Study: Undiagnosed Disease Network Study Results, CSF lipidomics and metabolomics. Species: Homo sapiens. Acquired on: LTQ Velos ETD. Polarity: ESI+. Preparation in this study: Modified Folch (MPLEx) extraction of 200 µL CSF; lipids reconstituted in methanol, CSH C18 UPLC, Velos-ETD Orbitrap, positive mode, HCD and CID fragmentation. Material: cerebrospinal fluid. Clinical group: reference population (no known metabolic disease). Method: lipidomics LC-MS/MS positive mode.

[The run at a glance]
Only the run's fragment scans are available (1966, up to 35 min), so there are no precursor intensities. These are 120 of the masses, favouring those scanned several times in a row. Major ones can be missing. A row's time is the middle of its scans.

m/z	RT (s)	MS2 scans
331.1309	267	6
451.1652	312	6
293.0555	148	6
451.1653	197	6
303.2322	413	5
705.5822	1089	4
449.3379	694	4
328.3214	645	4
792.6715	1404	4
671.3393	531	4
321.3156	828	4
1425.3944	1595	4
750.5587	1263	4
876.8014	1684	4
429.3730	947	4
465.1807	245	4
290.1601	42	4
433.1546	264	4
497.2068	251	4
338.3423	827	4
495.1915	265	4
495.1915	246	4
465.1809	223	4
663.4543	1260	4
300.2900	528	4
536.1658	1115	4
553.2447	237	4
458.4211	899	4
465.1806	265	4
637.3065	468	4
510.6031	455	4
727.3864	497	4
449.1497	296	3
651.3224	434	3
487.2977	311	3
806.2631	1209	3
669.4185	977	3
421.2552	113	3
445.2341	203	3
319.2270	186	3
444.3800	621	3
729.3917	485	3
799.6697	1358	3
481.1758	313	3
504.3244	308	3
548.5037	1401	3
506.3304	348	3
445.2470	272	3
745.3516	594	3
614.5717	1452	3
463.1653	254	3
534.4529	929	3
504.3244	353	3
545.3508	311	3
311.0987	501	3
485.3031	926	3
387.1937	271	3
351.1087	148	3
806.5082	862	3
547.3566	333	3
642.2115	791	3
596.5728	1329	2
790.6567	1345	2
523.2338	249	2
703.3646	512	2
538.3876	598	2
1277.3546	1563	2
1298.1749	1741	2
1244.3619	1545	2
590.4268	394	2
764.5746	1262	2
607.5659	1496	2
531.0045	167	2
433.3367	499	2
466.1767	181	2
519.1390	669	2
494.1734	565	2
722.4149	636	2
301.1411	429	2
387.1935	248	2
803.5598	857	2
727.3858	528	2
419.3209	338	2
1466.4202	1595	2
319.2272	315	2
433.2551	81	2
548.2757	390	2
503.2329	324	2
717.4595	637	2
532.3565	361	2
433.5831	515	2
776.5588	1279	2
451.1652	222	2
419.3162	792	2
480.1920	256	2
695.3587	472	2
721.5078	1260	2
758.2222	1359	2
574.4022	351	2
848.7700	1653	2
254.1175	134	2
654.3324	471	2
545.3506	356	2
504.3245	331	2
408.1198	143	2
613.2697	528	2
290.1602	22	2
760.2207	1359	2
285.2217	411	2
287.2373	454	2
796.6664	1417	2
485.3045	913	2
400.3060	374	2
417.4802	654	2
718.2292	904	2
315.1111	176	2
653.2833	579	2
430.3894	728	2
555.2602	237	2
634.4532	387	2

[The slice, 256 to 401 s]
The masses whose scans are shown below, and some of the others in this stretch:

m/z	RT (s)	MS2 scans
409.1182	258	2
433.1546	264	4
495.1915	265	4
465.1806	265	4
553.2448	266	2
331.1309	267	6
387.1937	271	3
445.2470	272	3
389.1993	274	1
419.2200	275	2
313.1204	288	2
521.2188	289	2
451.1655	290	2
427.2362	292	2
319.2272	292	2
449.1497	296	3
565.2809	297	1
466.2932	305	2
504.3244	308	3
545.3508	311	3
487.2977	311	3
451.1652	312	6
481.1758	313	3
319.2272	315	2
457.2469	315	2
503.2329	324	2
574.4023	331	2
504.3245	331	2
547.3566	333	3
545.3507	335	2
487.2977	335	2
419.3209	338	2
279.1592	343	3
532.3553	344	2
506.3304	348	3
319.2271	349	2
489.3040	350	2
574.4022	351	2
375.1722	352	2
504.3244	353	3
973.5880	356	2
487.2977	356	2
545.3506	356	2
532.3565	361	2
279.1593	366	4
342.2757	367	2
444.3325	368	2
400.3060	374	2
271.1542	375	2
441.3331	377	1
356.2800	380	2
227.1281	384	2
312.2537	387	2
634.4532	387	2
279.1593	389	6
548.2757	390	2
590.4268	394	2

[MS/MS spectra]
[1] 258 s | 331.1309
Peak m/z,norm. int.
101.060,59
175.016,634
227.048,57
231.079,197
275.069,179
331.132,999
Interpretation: Best ion formula, uncertain: C15H24O6P+. Confidence 0.50.
Ranked candidates for C15H23O6P [M+H]+: CCCCOP(=O)(OCC1(CO)COC1)Oc1ccccc1 (in silico) (15%); not listed (85%)
Peaks: 331.132 = C15H24O6P+ (precursor); 275.069 = C11H16O6P+ (C4H8 lost); 231.079 = C10H16O4P+ (C5H8O2 lost); 227.048 = C10H12O4P+ (C5H12O2 lost); 175.016 = C6H8O4P+ (C9H16O2 lost); 101.060 = C5H9O2+

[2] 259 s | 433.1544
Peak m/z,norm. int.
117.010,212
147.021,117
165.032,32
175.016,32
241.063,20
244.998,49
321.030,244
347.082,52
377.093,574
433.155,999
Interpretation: Best ion formula, uncertain: C19H31O7P2+. Confidence 0.54.
Ranked candidates for C19H30O7P2 [M+H]+: CC(C)(C)c1ccc(OP2(=O)OCC3(COP(=O)(O)C3)CO2)c(C(C)(C)C)c1 (in silico) (16%); not listed (84%)
Peaks: 433.155 = C19H31O7P2+ (precursor); 377.093 = C15H23O7P2+ (C4H8 lost); 347.082 = C14H21O6P2+ (C5H10O lost); 321.030 = C11H15O7P2+ (C8H16 lost); 244.998 = C5H11O7P2+ (C14H20 lost); 175.016 = C6H8O4P+; 165.032 = C5H10O4P+; 147.021 = C5H8O3P+

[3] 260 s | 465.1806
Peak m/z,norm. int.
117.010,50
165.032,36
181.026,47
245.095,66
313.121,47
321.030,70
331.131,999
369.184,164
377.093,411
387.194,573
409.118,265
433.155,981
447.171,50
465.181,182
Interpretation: Neutral losses: CH4O to 433.155, C4H8 to 409.118. Tentative formulas, best first: C20H35O8P2+ 0.64. Top candidate: [M+H]+ of C20H34O8P2. Under C20H35O8P2+: fragment formulas: 447.171 C20H33O7P2+, 433.155 C19H31O7P2+, 409.118 C16H27O8P2+, 377.093 C15H23O7P2+, 369.184 C19H30O5P+, 321.030 C11H15O7P2+, 313.121 C15H22O5P+, 245.095 C11H18O4P+, 181.026 C5H10O5P+.

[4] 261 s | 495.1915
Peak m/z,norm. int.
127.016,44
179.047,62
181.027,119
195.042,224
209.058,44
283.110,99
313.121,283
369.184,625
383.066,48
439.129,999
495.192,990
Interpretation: Neutral losses: C4H8 to 439.129. Tentative formulas, best first: C21H37O9P2+ 0.82. Top candidate: [M+H]+ of C21H36O9P2. Under C21H37O9P2+: assigned product ions: 439.129 C17H29O9P2+, 383.066 C13H21O9P2+, 369.184 C19H30O5P+, 313.121 C15H22O5P+, 283.110 C14H20O4P+, 209.058 C7H14O5P+, 195.042 C6H12O5P+, 181.027 C5H10O5P+, 179.047 C6H12O4P+, 127.016 C2H8O4P+.

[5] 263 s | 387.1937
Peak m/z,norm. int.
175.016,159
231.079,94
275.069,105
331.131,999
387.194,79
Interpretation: Neutral losses: C4H8 to 331.131. Tentative formulas, best first: C19H32O6P+ 0.53. Top candidate: [M+H]+ of C19H31O6P. Under C19H32O6P+: fragment formulas: 331.131 C15H24O6P+, 275.069 C11H16O6P+, 231.079 C10H16O4P+, 175.016 C6H8O4P+.

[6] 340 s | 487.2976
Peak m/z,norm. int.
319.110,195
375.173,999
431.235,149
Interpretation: Tentatively CC(C)(C)c1cc2c(c(C(C)(C)C)c1)OP(=O)(O)Oc1c(cc(C(C)(C)C)cc1C(C)(C)C)C2 (C29H43O4P, [M+H]+). Confidence 0.54.
Ranked candidates for C29H43O4P [M+H]+: CC(C)(C)c1cc2c(c(C(C)(C)C)c1)OP(=O)(O)Oc1c(cc(C(C)(C)C)cc1C(C)(C)C)C2 (54%); CC(C)(C)c1ccc2c(C(C)(C)C)c1Cc1c(C(C)(C)C)ccc(c1C(C)(C)C)OP(=O)(O)O2 (4%); COP1(=O)Oc2c(cc(C(C)(C)C)cc2C(C)(C)C)-c2cc(C(C)(C)C)cc(C(C)(C)C)c2O1 (4%); CC(C)(C)c1cc2c(c(C(C)(C)C)c1)Cc1c(cc(C(C)(C)C)cc1C(C)(C)C)OP(=O)(O)O2 (4%); not listed (34%)
Peaks: 431.235 = C25H36O4P+ (C4H8 lost); 375.173 = C21H28O4P+ (C8H16 lost); 319.110 = C17H20O4P+ (C12H24 lost)

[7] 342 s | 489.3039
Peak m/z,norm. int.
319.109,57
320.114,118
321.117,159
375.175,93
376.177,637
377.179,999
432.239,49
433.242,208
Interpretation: Best ion formula, uncertain: C29H44O4P+. The selected precursor is its M+2 isotope peak.

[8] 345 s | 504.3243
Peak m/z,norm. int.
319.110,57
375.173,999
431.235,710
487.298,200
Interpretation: Best ion formula, uncertain: C29H47NO4P+. Confidence 0.59.
Ranked candidates for C29H43O4P [M+NH4]+: CC(C)(C)c1cc2c(c(C(C)(C)C)c1)OP(=O)(O)Oc1c(cc(C(C)(C)C)cc1C(C)(C)C)C2 (47%); not listed (53%)
Peaks: 487.298 = C29H44O4P+ (NH3 lost); 431.235 = C25H36O4P+ (C4H11N lost); 375.173 = C21H28O4P+ (C8H19N lost); 319.110 = C17H20O4P+ (C12H27N lost)

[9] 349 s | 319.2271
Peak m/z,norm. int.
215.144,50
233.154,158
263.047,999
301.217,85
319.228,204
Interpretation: Ion formula C20H31O3+; adduct and structure open. Some main peaks are unassigned, so the spectrum may be mixed.

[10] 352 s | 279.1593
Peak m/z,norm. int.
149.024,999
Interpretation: Tentatively Dibutyl phthalate, CCCCOC(=O)c1ccccc1C(=O)OCCCC or a related isomer (C16H22O4, [M+H]+). Confidence 0.52. Class: Benzene and substituted derivatives.
Peaks: 149.024 = C8H5O3+ (C8H18O lost)

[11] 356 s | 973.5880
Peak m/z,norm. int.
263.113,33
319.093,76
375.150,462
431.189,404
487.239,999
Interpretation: Best ion formula, uncertain: C58H87O8P2+. This scan alone may not settle the call. Confidence 0.82.
Peaks: 431.189 = C24H33O3P2+

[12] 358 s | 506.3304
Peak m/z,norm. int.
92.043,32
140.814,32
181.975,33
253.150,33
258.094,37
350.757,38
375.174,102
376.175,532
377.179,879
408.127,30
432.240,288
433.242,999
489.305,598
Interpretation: Best ion formula, uncertain: C29H47NO4P+. The selected precursor is its M+2 isotope peak.

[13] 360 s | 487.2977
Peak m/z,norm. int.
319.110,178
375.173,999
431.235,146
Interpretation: Tentatively CC(C)(C)c1cc2c(c(C(C)(C)C)c1)OP(=O)(O)Oc1c(cc(C(C)(C)C)cc1C(C)(C)C)C2 (C29H43O4P, [M+H]+). Confidence 0.54.
Ranked candidates for C29H43O4P [M+H]+: CC(C)(C)c1cc2c(c(C(C)(C)C)c1)OP(=O)(O)Oc1c(cc(C(C)(C)C)cc1C(C)(C)C)C2 (54%); CC(C)(C)c1ccc2c(C(C)(C)C)c1Cc1c(C(C)(C)C)ccc(c1C(C)(C)C)OP(=O)(O)O2 (4%); COP1(=O)Oc2c(cc(C(C)(C)C)cc2C(C)(C)C)-c2cc(C(C)(C)C)cc(C(C)(C)C)c2O1 (4%); CC(C)(C)c1cc2c(c(C(C)(C)C)c1)Cc1c(cc(C(C)(C)C)cc1C(C)(C)C)OP(=O)(O)O2 (4%); not listed (34%)
Peaks: 431.235 = C25H36O4P+ (C4H8 lost); 375.173 = C21H28O4P+ (C8H16 lost); 319.110 = C17H20O4P+ (C12H24 lost)

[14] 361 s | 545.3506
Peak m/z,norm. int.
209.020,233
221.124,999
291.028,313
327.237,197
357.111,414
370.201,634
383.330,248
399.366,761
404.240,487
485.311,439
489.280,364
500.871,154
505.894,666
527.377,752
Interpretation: Best ion formula, uncertain: C31H50N2O4P+. Another ion of the same compound would help confirm this. Some main peaks are unassigned, so the spectrum may be mixed.

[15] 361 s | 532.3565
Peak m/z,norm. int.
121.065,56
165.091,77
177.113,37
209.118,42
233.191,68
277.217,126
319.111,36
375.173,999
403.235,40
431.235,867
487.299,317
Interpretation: Neutral losses: C2H7N to 487.299. Low-mass fragments fit 121.065 C8H9O+. Tentative formulas, best first: C30H50N3O3S+ 0.09.

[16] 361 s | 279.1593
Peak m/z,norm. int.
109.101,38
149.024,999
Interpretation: Tentatively Dibutyl phthalate, CCCCOC(=O)c1ccccc1C(=O)OCCCC or a related isomer (C16H22O4, [M+H]+). Confidence 0.51. Class: Benzene and substituted derivatives.
Peaks: 149.024 = C8H5O3+ (C8H18O lost)

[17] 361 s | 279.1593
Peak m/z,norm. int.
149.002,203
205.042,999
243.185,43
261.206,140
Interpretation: Ion formula C16H23O4+; adduct and structure open. This scan alone may not settle the call. Some main peaks are unassigned, so the spectrum may be mixed.

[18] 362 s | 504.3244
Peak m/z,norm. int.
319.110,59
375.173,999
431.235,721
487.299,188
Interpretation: Appears at about the same time as scan 13, and together they fit one molecule, C29H43O4P, as [M+H]+ there and [M+NH4]+ here. That would make the ion C29H47NO4P+.
Ranked candidates for C29H43O4P [M+NH4]+: CC(C)(C)c1cc2c(c(C(C)(C)C)c1)OP(=O)(O)Oc1c(cc(C(C)(C)C)cc1C(C)(C)C)C2 (47%); not listed (53%)
Peaks: 487.299 = C29H44O4P+ (NH3 lost); 431.235 = C25H36O4P+ (C4H11N lost); 375.173 = C21H28O4P+ (C8H19N lost); 319.110 = C17H20O4P+ (C12H27N lost)

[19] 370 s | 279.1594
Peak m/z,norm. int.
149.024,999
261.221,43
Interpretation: Tentatively Dibutyl phthalate, CCCCOC(=O)c1ccccc1C(=O)OCCCC or a related isomer (C16H22O4, [M+H]+). Confidence 0.51.
Peaks: 149.024 = C8H5O3+ (C8H18O lost)

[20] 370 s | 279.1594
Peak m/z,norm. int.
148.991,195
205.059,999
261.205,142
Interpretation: Ion formula C16H23O4+; adduct and structure open. This scan alone may not settle the call. Some main peaks are unassigned, so the spectrum may be mixed.

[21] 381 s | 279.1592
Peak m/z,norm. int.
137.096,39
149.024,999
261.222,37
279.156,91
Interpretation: Tentatively Dibutyl phthalate, CCCCOC(=O)c1ccccc1C(=O)OCCCC or a related isomer (C16H22O4, [M+H]+). Confidence 0.51. Class: Benzene and substituted derivatives.
Peaks: 149.024 = C8H5O3+ (C8H18O lost)

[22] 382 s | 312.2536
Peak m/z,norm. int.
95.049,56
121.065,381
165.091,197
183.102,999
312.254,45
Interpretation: Tentatively NP-40, CC(C)(C)CC(C)(C)c1ccc(OCCOCCO)cc1 (C18H30O3, [M+NH4]+). Confidence 0.50.
Ranked candidates for C18H30O3 [M+NH4]+: NP-40, CC(C)(C)CC(C)(C)c1ccc(OCCOCCO)cc1 (50%); not listed (50%)
Peaks: 312.254 = C18H34NO3+ (precursor); 183.102 = C10H15O3+ (C8H19N lost); 165.091 = C10H13O2+; 121.065 = C8H9O+; 95.049 = C6H7O+

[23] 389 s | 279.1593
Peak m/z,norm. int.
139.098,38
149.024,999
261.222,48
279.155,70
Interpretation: Tentatively Dibutyl phthalate, CCCCOC(=O)c1ccccc1C(=O)OCCCC or a related isomer (C16H22O4, [M+H]+). Confidence 0.51. Class: Benzene and substituted derivatives.
Peaks: 149.024 = C8H5O3+ (C8H18O lost)

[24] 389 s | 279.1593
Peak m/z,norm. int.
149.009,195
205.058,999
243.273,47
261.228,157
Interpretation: Best ion formula, uncertain: C16H23O4+. This scan alone may not settle the call. Some main peaks are unassigned, so the spectrum may be mixed.

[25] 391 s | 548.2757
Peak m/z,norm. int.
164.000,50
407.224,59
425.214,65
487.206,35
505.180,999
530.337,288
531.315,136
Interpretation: Ion formula C27H44NNaO7P+; adduct and structure open. This scan alone may not settle the call. Some main peaks are unassigned, so the spectrum may be mixed.

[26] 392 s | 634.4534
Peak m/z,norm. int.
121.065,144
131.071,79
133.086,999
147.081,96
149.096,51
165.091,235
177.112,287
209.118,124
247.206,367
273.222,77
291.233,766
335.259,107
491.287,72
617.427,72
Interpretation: Tentatively Nonoxynol-9, CCCCCCCCCc1ccc(OCCOCCOCCOCCOCCOCCOCCOCCOCCO)cc1 (C33H60O10, [M+NH4]+). Confidence 0.52.
Ranked candidates for C33H60O10 [M+NH4]+: Nonoxynol-9, CCCCCCCCCc1ccc(OCCOCCOCCOCCOCCOCCOCCOCCOCCO)cc1 (52%); CCC(C)CCC(CC)c1ccc(OCCOCCOCCOCCOCCOCCOCCOCCOCCO)cc1 (7%); CCC(C)CC(C)(CC)c1ccc(OCCOCCOCCOCCOCCOCCOCCOCCOCCO)cc1 (6%); CCCCCCC(C)(C)c1ccc(OCCOCCOCCOCCOCCOCCOCCOCCOCCO)cc1 (5%); not listed (30%)
Peaks: 617.427 = C33H61O10+ (NH3 lost); 491.287 = C24H43O10+ (C9H21N lost); 335.259 = C21H35O3+; 291.233 = C19H31O2+; 273.222 = C19H29O+; 247.206 = C17H27O+; 209.118 = C12H17O3+; 177.112 = C8H17O4+; 165.091 = C10H13O2+; 149.096 = C10H13O+; 147.081 = C10H11O+; 133.086 = C6H13O3+; 131.071 = C6H11O3+; 121.065 = C8H9O+

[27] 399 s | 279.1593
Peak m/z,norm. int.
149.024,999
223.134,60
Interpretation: Tentatively Dibutyl phthalate, CCCCOC(=O)c1ccccc1C(=O)OCCCC or a related isomer (C16H22O4, [M+H]+). Confidence 0.51.
Peaks: 223.134 = C13H19O3+ (C3H4O lost); 149.024 = C8H5O3+ (C8H18O lost)

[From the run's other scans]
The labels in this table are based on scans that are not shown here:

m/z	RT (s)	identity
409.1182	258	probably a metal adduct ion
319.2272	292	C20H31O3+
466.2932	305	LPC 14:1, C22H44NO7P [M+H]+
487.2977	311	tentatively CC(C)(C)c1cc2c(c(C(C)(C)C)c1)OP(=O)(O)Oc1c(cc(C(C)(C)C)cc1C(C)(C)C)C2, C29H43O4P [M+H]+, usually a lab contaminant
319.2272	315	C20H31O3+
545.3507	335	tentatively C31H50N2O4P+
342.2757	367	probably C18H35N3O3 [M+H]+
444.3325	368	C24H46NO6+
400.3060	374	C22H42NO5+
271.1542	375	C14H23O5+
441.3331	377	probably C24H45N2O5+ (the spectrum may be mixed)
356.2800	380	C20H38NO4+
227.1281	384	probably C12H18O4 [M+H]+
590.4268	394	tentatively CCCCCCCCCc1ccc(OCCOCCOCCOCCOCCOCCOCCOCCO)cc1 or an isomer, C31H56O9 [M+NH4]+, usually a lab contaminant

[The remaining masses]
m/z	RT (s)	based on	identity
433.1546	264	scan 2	tentatively C19H31O7P2+
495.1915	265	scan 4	unassigned
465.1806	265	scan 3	unassigned
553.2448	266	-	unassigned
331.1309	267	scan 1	tentatively C15H24O6P+
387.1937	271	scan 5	unassigned
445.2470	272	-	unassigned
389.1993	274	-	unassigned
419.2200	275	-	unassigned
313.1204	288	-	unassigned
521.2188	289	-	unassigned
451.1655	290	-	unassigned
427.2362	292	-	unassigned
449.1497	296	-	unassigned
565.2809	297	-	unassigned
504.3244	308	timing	probably [M+NH4]+ of the molecule that gives 487.2977 (C29H43O4P), usually a lab contaminant
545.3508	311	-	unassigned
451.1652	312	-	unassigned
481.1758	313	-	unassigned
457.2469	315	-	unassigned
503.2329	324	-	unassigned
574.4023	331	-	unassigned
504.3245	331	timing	probably [M+NH4]+ of the molecule that gives 487.2977 (C29H43O4P), usually a lab contaminant
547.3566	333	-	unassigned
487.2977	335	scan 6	tentatively CC(C)(C)c1cc2c(c(C(C)(C)C)c1)OP(=O)(O)Oc1c(cc(C(C)(C)C)cc1C(C)(C)C)C2, C29H43O4P [M+H]+, usually a lab contaminant
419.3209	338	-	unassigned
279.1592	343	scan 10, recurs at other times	tentatively Dibutyl phthalate or an isomer, C16H22O4 [M+H]+, usually a lab contaminant (perhaps background, or a peak's tail)
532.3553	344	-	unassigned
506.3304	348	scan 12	perhaps an isotope peak of C29H47NO4P+
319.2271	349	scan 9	probably C20H31O3+ (the spectrum may be mixed)
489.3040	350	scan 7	perhaps an isotope peak of C29H44O4P+
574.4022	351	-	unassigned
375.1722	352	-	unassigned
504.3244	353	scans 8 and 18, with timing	probably [M+NH4]+ of the molecule that gives 487.2977 (C29H43O4P), usually a lab contaminant
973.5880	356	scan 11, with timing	probably [2M+H]+ of the molecule that gives 487.2977 (C29H43O4P), usually a lab contaminant
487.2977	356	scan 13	tentatively CC(C)(C)c1cc2c(c(C(C)(C)C)c1)OP(=O)(O)Oc1c(cc(C(C)(C)C)cc1C(C)(C)C)C2, C29H43O4P [M+H]+, usually a lab contaminant
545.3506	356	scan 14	tentatively C31H50N2O4P+ (the spectrum may be mixed)
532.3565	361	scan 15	unassigned
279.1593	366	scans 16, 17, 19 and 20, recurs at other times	tentatively Dibutyl phthalate or an isomer, C16H22O4 [M+H]+, usually a lab contaminant (perhaps background, or a peak's tail)
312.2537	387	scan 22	tentatively NP-40, C18H30O3 [M+NH4]+, usually a lab contaminant
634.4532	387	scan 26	tentatively Nonoxynol-9, C33H60O10 [M+NH4]+, usually a lab contaminant
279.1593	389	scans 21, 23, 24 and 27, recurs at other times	tentatively Dibutyl phthalate or an isomer, C16H22O4 [M+H]+, usually a lab contaminant (perhaps background, or a peak's tail)
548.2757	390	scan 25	probably C27H44NNaO7P+ (the spectrum may be mixed)

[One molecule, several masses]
- At 311 s, 2 masses probably come from one molecule, tentatively CC(C)(C)c1cc2c(c(C(C)(C)C)c1)OP(=O)(O)Oc1c(cc(C(C)(C)C)cc1C(C)(C)C)C2 (C29H43O4P), usually a lab contaminant: 487.2977 [M+H]+ and 504.3244 [M+NH4]+.
- At 335 s, 2 masses probably come from one molecule, tentatively CC(C)(C)c1cc2c(c(C(C)(C)C)c1)OP(=O)(O)Oc1c(cc(C(C)(C)C)cc1C(C)(C)C)C2 (C29H43O4P), usually a lab contaminant: 487.2977 [M+H]+ and 504.3245 [M+NH4]+.
- At 356 s, 3 masses probably come from one molecule, tentatively CC(C)(C)c1cc2c(c(C(C)(C)C)c1)OP(=O)(O)Oc1c(cc(C(C)(C)C)cc1C(C)(C)C)C2 (C29H43O4P), usually a lab contaminant: 487.2977 [M+H]+, 504.3244 [M+NH4]+ and 973.5880 [2M+H]+.